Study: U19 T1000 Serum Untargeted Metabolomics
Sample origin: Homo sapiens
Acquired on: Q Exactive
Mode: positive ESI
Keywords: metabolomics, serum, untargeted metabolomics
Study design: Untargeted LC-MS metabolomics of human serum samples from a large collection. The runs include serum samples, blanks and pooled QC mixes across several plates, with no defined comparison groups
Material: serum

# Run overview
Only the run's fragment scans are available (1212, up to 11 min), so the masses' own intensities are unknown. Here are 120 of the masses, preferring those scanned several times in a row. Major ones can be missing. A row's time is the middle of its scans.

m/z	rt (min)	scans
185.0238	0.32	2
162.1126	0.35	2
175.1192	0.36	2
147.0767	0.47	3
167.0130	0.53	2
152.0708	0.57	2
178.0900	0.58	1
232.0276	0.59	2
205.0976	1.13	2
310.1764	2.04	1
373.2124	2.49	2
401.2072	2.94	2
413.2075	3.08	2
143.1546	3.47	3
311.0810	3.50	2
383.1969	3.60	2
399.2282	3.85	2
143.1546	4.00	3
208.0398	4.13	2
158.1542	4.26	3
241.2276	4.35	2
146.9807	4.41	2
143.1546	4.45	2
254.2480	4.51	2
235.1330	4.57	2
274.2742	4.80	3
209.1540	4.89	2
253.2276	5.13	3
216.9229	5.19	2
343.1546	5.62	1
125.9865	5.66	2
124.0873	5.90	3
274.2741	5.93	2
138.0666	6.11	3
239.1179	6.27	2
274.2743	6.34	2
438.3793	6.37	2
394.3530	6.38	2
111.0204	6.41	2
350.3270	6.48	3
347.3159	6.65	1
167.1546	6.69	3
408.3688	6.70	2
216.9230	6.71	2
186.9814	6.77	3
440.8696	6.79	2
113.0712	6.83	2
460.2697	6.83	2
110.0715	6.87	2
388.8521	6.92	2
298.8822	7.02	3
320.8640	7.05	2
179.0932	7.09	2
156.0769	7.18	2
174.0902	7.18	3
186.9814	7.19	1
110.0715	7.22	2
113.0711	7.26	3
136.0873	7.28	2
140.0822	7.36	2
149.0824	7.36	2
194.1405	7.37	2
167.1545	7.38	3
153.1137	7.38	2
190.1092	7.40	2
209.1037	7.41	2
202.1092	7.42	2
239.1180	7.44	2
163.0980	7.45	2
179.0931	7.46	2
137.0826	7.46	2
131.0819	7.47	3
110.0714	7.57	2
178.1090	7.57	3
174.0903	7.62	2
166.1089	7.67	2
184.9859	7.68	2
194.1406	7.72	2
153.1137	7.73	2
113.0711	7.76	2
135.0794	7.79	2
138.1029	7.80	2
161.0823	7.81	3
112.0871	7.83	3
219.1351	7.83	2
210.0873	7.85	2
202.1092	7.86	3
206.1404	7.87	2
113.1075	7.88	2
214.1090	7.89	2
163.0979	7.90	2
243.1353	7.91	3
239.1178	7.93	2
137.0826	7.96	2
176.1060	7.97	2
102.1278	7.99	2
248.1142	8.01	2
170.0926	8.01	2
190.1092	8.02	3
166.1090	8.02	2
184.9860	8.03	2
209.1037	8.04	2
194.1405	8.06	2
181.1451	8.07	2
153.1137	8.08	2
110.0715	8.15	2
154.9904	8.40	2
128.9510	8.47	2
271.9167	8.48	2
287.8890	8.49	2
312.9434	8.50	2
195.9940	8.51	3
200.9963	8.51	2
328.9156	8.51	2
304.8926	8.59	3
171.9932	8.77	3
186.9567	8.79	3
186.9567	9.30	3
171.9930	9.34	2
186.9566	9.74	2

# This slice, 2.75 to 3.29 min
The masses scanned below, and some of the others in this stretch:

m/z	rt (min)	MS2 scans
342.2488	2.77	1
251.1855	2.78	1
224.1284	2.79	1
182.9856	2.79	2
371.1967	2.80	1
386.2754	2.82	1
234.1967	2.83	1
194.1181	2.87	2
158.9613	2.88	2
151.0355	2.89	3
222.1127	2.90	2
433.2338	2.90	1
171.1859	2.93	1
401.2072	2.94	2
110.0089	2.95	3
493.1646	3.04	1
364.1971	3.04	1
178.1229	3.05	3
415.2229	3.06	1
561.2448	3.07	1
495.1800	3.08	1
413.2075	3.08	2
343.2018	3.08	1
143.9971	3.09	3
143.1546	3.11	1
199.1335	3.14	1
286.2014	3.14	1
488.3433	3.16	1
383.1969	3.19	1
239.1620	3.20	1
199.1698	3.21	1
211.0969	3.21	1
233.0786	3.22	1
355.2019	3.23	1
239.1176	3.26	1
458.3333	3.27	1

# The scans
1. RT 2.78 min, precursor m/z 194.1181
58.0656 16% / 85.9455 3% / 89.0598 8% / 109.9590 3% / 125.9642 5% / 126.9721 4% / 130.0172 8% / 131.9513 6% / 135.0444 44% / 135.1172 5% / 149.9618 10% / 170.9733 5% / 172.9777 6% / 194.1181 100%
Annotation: Best ion formula, uncertain: C11H16NO2+.
Candidates for C11H16NO2 [M]+, with the chance of each: 0.39 (3-carboxyphenyl)methyl-trimethylazanium, C[N+](C)(C)Cc1cccc(C(=O)O)c1; 0.05 (4-carboxyphenyl)methyl-trimethylazanium, C[N+](C)(C)Cc1ccc(C(=O)O)cc1; 0.56 none of these
Peak assignments: 194.1181: C11H16NO2+ precursor; 135.1172: C10H15+ (CHNO2 lost); 135.0444: C8H7O2+ (C3H9N lost); 58.0656: C3H8N+

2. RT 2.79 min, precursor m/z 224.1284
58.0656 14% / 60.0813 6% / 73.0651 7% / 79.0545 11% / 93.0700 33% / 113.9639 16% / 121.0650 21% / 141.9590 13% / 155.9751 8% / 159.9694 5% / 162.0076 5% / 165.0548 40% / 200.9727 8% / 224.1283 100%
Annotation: Ion formula C12H18NO3+; adduct and structure open. May be an in-source fragment.
Peak assignments: 224.1283: C12H18NO3+ precursor; 165.0548: C9H9O3+ (C3H9N lost); 121.0650: C8H9O+; 93.0700: C7H9+; 79.0545: C6H7+; 73.0651: C4H9O+; 60.0813: C3H10N+; 58.0656: C3H8N+

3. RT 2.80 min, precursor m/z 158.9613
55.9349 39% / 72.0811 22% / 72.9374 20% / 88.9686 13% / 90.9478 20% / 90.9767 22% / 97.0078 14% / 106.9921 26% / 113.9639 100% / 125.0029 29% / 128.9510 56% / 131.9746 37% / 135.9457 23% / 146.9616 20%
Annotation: Likely inorganic or metal-containing ion.

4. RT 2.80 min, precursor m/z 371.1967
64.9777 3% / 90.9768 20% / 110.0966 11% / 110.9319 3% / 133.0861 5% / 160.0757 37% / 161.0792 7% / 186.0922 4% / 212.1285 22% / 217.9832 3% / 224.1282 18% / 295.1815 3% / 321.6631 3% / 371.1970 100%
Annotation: Ion formula C21H27N2O4+; adduct and structure open.
Peak assignments: 371.1970: C21H27N2O4+ precursor; 295.1815: C19H23N2O+ (C2H4O3 lost); 224.1282: C12H18NO3+; 212.1285: C11H18NO3+; 186.0922: C12H12NO+; 160.0757: C10H10NO+; 110.0966: C7H12N+

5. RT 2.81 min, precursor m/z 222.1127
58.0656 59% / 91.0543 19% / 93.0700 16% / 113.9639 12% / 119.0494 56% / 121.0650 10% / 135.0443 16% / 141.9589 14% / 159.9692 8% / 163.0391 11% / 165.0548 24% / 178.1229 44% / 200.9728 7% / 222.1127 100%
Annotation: Ion formula C12H16NO3+; adduct and structure open.
Peak assignments: 222.1127: C12H16NO3+ precursor; 178.1229: C11H16NO+ (CO2 lost); 165.0548: C9H9O3+ (C3H7N lost); 163.0391: C9H7O3+ (C3H9N lost); 135.0443: C8H7O2+ (C4H9NO lost); 121.0650: C8H9O+; 119.0494: C8H7O+; 93.0700: C7H9+; 91.0543: C7H7+; 58.0656: C3H8N+

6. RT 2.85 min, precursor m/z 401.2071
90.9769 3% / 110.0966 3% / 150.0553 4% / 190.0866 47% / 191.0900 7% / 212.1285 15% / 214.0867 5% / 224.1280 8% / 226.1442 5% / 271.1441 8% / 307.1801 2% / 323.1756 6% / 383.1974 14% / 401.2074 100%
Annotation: Ion formula C22H29N2O5+; adduct and structure open.
Peak assignments: 401.2074: C22H29N2O5+ precursor; 383.1974: C22H27N2O4+ (H2O lost); 323.1756: C20H23N2O2+ (C2H6O3 lost); 307.1801: C20H23N2O+ (C2H6O4 lost); 271.1441: C16H19N2O2+; 226.1442: C12H20NO3+; 224.1280: C12H18NO3+; 214.0867: C13H12NO2+; 212.1285: C11H18NO3+; 190.0866: C11H12NO2+; 150.0553: C8H8NO2+; 110.0966: C7H12N+

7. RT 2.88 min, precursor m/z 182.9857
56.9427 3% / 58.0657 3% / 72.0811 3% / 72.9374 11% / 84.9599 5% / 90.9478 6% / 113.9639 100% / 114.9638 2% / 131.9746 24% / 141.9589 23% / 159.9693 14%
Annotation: Likely inorganic or metal-containing ion.

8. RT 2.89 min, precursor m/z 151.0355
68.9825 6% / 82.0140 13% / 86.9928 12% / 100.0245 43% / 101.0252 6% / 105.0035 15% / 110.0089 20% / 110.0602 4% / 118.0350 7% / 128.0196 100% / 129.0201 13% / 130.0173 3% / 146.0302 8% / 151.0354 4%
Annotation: Probably not a sample metabolite as such: magnesium adduct ion, MgC5H7N2O2+.

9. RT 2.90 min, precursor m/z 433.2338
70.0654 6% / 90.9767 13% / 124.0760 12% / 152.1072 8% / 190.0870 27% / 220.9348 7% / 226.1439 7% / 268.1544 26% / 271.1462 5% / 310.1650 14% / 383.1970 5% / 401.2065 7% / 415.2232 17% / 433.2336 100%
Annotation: Ion C23H33N2O6+, likely [M+H]+ of C23H32N2O6; structure open.
Candidates for C23H32N2O6 [M+H]+, with the chance of each: 0.25 CCC1CN2CCC3(O)c4c(cccc4OC)NC3(O)C2CC1C(=COC)C(=O)OC; 0.75 none of these
Peak assignments: 433.2336: C23H33N2O6+ precursor; 415.2232: C23H31N2O5+ (H2O lost); 383.1970: C22H27N2O4+; 310.1650: C16H24NO5+; 268.1544: C14H22NO4+; 226.1439: C12H20NO3+; 190.0870: C11H12NO2+; 152.1072: C9H14NO+; 124.0760: C7H10NO+; 70.0654: C4H8N+

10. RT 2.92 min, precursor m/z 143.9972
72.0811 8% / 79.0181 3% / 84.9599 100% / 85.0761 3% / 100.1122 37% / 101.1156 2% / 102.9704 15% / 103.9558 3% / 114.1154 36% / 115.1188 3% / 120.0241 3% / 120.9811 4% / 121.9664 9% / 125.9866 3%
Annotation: No formula scored well. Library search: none.

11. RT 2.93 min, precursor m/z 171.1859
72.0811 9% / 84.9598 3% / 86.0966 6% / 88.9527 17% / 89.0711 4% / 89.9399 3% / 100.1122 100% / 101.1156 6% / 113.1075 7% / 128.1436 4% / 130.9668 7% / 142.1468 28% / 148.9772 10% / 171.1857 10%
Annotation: Ion C10H23N2+, likely [M+H]+ of C10H22N2; structure open.
Candidates for C10H22N2 [M+H]+, with the chance of each: 0.17 N,N,N',N'-tetraethylethene-1,2-diamine, CCN(C=CN(CC)CC)CC; 0.83 none of these
Peak assignments: 171.1857: C10H23N2+ precursor; 128.1436: C8H18N+ (C2H5N lost); 113.1075: C6H13N2+ (C4H10 lost); 100.1122: C6H14N+ (C4H9N lost); 86.0966: C5H12N+ (C5H11N lost); 72.0811: C4H10N+ (C6H13N lost)

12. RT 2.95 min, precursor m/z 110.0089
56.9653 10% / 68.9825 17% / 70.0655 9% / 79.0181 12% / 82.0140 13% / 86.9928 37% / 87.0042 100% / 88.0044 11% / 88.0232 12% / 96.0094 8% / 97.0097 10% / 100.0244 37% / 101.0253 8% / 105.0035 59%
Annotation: Probably not a sample metabolite as such: magnesium adduct ion, MgC3H4NO2+.

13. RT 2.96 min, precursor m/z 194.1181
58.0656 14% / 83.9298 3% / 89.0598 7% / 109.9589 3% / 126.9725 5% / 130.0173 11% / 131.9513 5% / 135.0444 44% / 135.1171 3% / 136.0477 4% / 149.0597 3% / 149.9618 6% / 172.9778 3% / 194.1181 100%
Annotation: Best ion formula, uncertain: C11H16NO2+.
Candidates, with the chance of each: 0.34 (3-carboxyphenyl)methyl-trimethylazanium, C[N+](C)(C)Cc1cccc(C(=O)O)c1 as [M]+; 0.12 (4-carboxyphenyl)methyl-trimethylazanium, C[N+](C)(C)Cc1ccc(C(=O)O)cc1 as [M]+; 0.05 1,3-Benzodioxolylbutanamine, CCC(N)Cc1ccc2c(c1)OCO2 as [M+H]+; 0.49 none of these
Peak assignments: 194.1181: C11H16NO2+ precursor; 149.0597: C9H9O2+ (C2H7N lost); 135.1171: C10H15+ (CHNO2 lost); 135.0444: C8H7O2+ (C3H9N lost); 58.0656: C3H8N+

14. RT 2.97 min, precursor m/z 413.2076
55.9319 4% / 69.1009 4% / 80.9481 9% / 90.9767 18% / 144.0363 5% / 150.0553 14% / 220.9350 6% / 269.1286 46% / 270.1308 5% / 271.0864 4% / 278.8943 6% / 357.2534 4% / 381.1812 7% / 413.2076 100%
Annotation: Best ion formula, uncertain: C23H29N2O5+.
Peak assignments: 413.2076: C23H29N2O5+ precursor; 381.1812: C22H25N2O4+ (CH4O lost); 269.1286: C16H17N2O2+; 150.0553: C8H8NO2+

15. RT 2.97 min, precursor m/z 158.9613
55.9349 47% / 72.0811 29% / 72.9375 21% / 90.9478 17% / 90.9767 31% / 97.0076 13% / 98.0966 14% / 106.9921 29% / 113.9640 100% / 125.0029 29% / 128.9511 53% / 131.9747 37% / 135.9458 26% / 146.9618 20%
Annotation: Likely salt cluster ion.

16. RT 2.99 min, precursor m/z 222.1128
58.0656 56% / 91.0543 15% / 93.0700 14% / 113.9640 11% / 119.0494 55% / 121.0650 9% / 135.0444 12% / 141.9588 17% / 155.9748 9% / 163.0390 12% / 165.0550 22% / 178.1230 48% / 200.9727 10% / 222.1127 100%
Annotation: Ion formula C12H16NO3+; adduct and structure open.
Peak assignments: 222.1127: C12H16NO3+ precursor; 178.1230: C11H16NO+ (CO2 lost); 165.0550: C9H9O3+ (C3H7N lost); 163.0390: C9H7O3+ (C3H9N lost); 135.0444: C8H7O2+ (C4H9NO lost); 121.0650: C8H9O+; 119.0494: C8H7O+; 93.0700: C7H9+; 91.0543: C7H7+; 58.0656: C3H8N+

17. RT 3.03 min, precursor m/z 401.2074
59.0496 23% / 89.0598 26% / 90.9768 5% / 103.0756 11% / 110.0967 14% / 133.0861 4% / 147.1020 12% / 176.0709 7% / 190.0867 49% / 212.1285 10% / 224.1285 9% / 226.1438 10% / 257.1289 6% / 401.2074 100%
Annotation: Ion C22H29N2O5+, likely [M+H]+ of C22H28N2O5; structure open.
Candidates for C22H28N2O5 [M+H]+, with the chance of each: 0.05 CCC1CN2CCC3(O)C(=Nc4cccc(OC)c43)C2CC1C(=COC)C(=O)O (in silico); 0.05 CCC1CN2CCC3(O)C(=Nc4cccc(OC)c43)C2CC1C(=CO)C(=O)OC (in silico); 0.90 none of these
Peak assignments: 401.2074: C22H29N2O5+ precursor; 257.1289: C15H17N2O2+; 226.1438: C12H20NO3+; 224.1285: C12H18NO3+; 212.1285: C11H18NO3+; 190.0867: C11H12NO2+; 176.0709: C10H10NO2+; 147.1020: C7H15O3+; 110.0967: C7H12N+; 103.0756: C5H11O2+; 59.0496: C3H7O+

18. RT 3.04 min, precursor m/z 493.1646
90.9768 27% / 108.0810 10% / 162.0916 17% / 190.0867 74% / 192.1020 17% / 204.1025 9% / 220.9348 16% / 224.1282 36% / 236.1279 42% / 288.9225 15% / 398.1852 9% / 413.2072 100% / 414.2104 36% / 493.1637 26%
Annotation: Best ion formula, uncertain: C23H29N2O8S+.
Candidates for C23H28N2O8S [M+H]+, with the chance of each: 0.10 COC(=O)CC1c2cc(OC)c(OC)cc2CCN1S(=O)(=O)c1ccc(OC)c(NC(C)=O)c1; 0.90 none of these
Peak assignments: 493.1637: C23H29N2O8S+ precursor; 413.2072: C23H29N2O5+ (SO3 lost); 236.1279: C13H18NO3+; 224.1282: C12H18NO3+; 204.1025: C12H14NO2+; 192.1020: C11H14NO2+; 190.0867: C11H12NO2+; 162.0916: C10H12NO+; 108.0810: C7H10N+

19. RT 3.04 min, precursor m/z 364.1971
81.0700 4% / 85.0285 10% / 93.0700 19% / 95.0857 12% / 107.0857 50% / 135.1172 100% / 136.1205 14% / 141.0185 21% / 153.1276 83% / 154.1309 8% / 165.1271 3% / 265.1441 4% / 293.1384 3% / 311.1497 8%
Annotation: Ion C16H30NO8+, likely [M+NH4]+ of C16H26O8; structure open. Class: Organooxygen compounds.
Peak assignments: 311.1497: C16H23O6+ (2 H2O + NH3 lost); 265.1441: C15H21O4+; 153.1276: C10H17O+; 141.0185: C6H5O4+; 135.1172: C10H15+; 107.0857: C8H11+; 95.0857: C7H11+; 93.0700: C7H9+; 85.0285: C4H5O2+

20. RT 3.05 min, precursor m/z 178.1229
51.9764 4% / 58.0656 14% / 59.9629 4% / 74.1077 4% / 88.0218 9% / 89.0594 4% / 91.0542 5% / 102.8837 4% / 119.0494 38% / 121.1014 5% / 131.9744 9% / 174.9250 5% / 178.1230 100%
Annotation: Ion formula C11H16NO+; adduct and structure open.
Candidates for C11H16NO [M]+, with the chance of each: 0.26 trimethyl(phenacyl)azanium, C[N+](C)(C)CC(=O)c1ccccc1; 0.26 (2-formylphenyl)methyl-trimethylazanium, C[N+](C)(C)Cc1ccccc1C=O; 0.10 (3-formylphenyl)methyl-trimethylazanium, C[N+](C)(C)Cc1cccc(C=O)c1; 0.06 (4-formylphenyl)methyl-trimethylazanium, C[N+](C)(C)Cc1ccc(C=O)cc1; 0.32 none of these
Peak assignments: 178.1230: C11H16NO+ precursor; 121.1014: C9H13+ (C2H3NO lost); 119.0494: C8H7O+ (C3H9N lost); 91.0542: C7H7+ (C4H9NO lost); 58.0656: C3H8N+

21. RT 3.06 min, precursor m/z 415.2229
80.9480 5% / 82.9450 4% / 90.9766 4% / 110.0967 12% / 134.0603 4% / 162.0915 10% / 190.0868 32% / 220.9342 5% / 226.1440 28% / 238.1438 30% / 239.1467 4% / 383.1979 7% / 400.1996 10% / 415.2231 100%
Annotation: Ion C23H31N2O5+, likely [M+H]+ of C23H30N2O5; structure open.
Peak assignments: 415.2231: C23H31N2O5+ precursor; 400.1996: C22H28N2O5+•; 383.1979: C22H27N2O4+ (CH4O lost); 238.1438: C13H20NO3+; 226.1440: C12H20NO3+; 190.0868: C11H12NO2+; 162.0915: C10H12NO+; 134.0603: C8H8NO+; 110.0967: C7H12N+

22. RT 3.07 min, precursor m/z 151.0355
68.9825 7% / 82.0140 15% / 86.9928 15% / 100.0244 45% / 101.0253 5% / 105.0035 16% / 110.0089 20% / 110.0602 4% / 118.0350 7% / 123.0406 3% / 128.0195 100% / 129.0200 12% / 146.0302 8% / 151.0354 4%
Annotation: Probably not a sample metabolite as such: magnesium adduct ion, MgC5H7N2O2+.

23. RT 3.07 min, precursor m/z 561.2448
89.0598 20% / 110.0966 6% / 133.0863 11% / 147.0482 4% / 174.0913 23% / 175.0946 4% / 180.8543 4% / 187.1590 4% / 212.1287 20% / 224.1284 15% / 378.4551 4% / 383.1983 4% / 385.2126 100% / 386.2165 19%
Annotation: Best ion formula, uncertain: C28H37N2O10+.
Peak assignments: 385.2126: C22H29N2O4+; 224.1284: C12H18NO3+; 212.1287: C11H18NO3+; 174.0913: C11H12NO+; 133.0863: C6H13O3+; 110.0966: C7H12N+; 89.0598: C4H9O2+

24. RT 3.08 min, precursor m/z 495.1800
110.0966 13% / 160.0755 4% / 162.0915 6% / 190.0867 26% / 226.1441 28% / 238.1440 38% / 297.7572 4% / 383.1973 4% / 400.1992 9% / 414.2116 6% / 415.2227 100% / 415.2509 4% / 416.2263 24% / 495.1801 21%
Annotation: Mass differences fit SO3 to 415.2227. Formula candidates: C23H31N2O8S+ 0.51. Assuming C23H31N2O8S+: assigned product ions: 415.2227 C23H31N2O5+, 383.1973 C22H27N2O4+, 238.1440 C13H20NO3+, 226.1441 C12H20NO3+, 190.0867 C11H12NO2+, 162.0915 C10H12NO+, 110.0966 C7H12N+. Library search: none.

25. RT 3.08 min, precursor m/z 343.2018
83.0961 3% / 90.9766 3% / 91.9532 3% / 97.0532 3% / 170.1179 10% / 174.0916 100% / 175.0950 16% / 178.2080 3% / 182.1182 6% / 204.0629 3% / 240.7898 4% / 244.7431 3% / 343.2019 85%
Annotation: Small ions: 170.1179 C9H16NO2+. Formula candidates: C20H27N2O3+ 0.47. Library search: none.

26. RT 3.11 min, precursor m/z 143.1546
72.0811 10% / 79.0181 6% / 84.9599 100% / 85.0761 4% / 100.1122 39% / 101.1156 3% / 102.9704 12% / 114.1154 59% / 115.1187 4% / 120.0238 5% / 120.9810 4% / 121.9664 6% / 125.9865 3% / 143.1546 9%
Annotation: Ion C8H19N2+, likely [M+H]+ of C8H18N2; structure open. Much of the strong signal is not assigned to this ion.

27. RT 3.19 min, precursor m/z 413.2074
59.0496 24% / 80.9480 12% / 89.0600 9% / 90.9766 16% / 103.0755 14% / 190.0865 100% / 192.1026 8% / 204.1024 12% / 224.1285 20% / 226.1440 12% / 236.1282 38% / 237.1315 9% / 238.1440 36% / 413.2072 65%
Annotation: Tentatively C=CC1CN2CCC3(O)C(=Nc4cccc(OC)c43)C2CC1C(=COC)C(=O)OC or a related isomer (C23H28N2O5, [M+H]+).
Candidates for C23H28N2O5 [M+H]+, with the chance of each: 0.25 C=CC1CN2CCC3(O)C(=Nc4cccc(OC)c43)C2CC1C(=COC)C(=O)OC; 0.04 C=CC1CN2CCC3(C(=O)Nc4cccc(OC)c43)C2CC1C(=COC)C(=O)OC; 0.71 none of these
Peak assignments: 413.2072: C23H29N2O5+ precursor; 238.1440: C13H20NO3+; 236.1282: C13H18NO3+; 226.1440: C12H20NO3+; 224.1285: C12H18NO3+; 204.1024: C12H14NO2+; 192.1026: C11H14NO2+; 190.0865: C11H12NO2+; 103.0755: C5H11O2+; 59.0496: C3H7O+

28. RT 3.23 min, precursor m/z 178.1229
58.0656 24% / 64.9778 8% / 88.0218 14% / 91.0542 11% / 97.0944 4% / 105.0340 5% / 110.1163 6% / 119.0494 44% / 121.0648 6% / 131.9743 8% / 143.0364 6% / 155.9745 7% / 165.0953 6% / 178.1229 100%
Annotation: Ion formula C11H16NO+; adduct and structure open.
Candidates for C11H16NO [M]+, with the chance of each: 0.23 trimethyl(phenacyl)azanium, C[N+](C)(C)CC(=O)c1ccccc1; 0.18 (3-formylphenyl)methyl-trimethylazanium, C[N+](C)(C)Cc1cccc(C=O)c1; 0.17 (2-formylphenyl)methyl-trimethylazanium, C[N+](C)(C)Cc1ccccc1C=O; 0.04 (4-formylphenyl)methyl-trimethylazanium, C[N+](C)(C)Cc1ccc(C=O)cc1; 0.38 none of these
Peak assignments: 178.1229: C11H16NO+ precursor; 121.0648: C8H9O+ (C3H7N lost); 119.0494: C8H7O+ (C3H9N lost); 105.0340: C7H5O+ (C4H11N lost); 91.0542: C7H7+ (C4H9NO lost); 58.0656: C3H8N+

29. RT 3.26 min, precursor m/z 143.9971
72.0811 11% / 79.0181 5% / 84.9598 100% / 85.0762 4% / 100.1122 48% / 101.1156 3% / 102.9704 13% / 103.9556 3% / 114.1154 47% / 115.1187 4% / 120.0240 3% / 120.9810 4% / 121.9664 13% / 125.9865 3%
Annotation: Small ions: 79.0181 C5H3O+. No formula scored well. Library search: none.

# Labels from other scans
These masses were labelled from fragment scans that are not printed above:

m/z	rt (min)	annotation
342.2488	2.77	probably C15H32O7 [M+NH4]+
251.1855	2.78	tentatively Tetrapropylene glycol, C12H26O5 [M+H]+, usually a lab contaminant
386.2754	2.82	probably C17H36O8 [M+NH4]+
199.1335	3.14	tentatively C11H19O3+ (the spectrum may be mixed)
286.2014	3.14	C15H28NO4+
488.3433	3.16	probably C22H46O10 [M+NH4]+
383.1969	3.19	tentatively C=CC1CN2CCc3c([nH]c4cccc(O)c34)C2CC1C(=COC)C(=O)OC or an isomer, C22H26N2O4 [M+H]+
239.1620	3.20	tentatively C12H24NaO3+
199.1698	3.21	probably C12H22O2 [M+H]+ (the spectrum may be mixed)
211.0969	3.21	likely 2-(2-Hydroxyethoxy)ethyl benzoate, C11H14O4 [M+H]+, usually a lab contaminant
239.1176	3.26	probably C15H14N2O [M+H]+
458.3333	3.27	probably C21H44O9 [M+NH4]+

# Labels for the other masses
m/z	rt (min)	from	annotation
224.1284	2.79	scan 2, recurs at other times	C12H18NO3+ (perhaps background, or a peak's tail)
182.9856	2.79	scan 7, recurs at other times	probably an inorganic or metal-containing ion (perhaps background, or a peak's tail)
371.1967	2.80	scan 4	C21H27N2O4+
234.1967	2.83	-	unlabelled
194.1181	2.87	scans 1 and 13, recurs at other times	tentatively C11H16NO2+ (perhaps background, or a peak's tail)
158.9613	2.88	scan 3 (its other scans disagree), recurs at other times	probably an inorganic or metal-containing ion (perhaps background, or a peak's tail)
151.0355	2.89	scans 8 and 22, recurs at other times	probably a magnesium adduct ion (perhaps background, or a peak's tail)
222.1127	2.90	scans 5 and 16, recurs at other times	C12H16NO3+ (perhaps background, or a peak's tail)
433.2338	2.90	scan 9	probably C23H32N2O6 [M+H]+
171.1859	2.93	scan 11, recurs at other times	probably C10H22N2 [M+H]+ (perhaps background, or a peak's tail)
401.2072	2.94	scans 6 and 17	probably C22H28N2O5 [M+H]+
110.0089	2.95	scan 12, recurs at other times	probably a magnesium adduct ion (perhaps background, or a peak's tail)
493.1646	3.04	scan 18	tentatively C23H29N2O8S+
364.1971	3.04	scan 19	probably C16H26O8 [M+NH4]+
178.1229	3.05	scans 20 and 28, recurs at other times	C11H16NO+ (perhaps background, or a peak's tail)
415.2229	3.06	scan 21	probably C23H30N2O5 [M+H]+
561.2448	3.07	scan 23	tentatively C28H37N2O10+
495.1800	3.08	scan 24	unlabelled
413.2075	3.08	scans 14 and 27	tentatively C=CC1CN2CCC3(O)C(=Nc4cccc(OC)c43)C2CC1C(=COC)C(=O)OC or an isomer, C23H28N2O5 [M+H]+
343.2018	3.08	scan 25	unlabelled
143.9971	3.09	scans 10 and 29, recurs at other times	unlabelled (perhaps background, or a peak's tail)
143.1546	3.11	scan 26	probably C8H18N2 [M+H]+ (the spectrum may be mixed)
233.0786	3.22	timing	probably [M+Na]+ of the molecule that gives 211.0969 (likely 2-(2-Hydroxyethoxy)ethyl benzoate), usually a lab contaminant
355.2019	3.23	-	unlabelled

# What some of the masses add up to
- At 3.21 min, 2 masses probably come from one molecule, likely 2-(2-Hydroxyethoxy)ethyl benzoate (C11H14O4), usually a lab contaminant: 211.0969 [M+H]+ and 233.0786 [M+Na]+.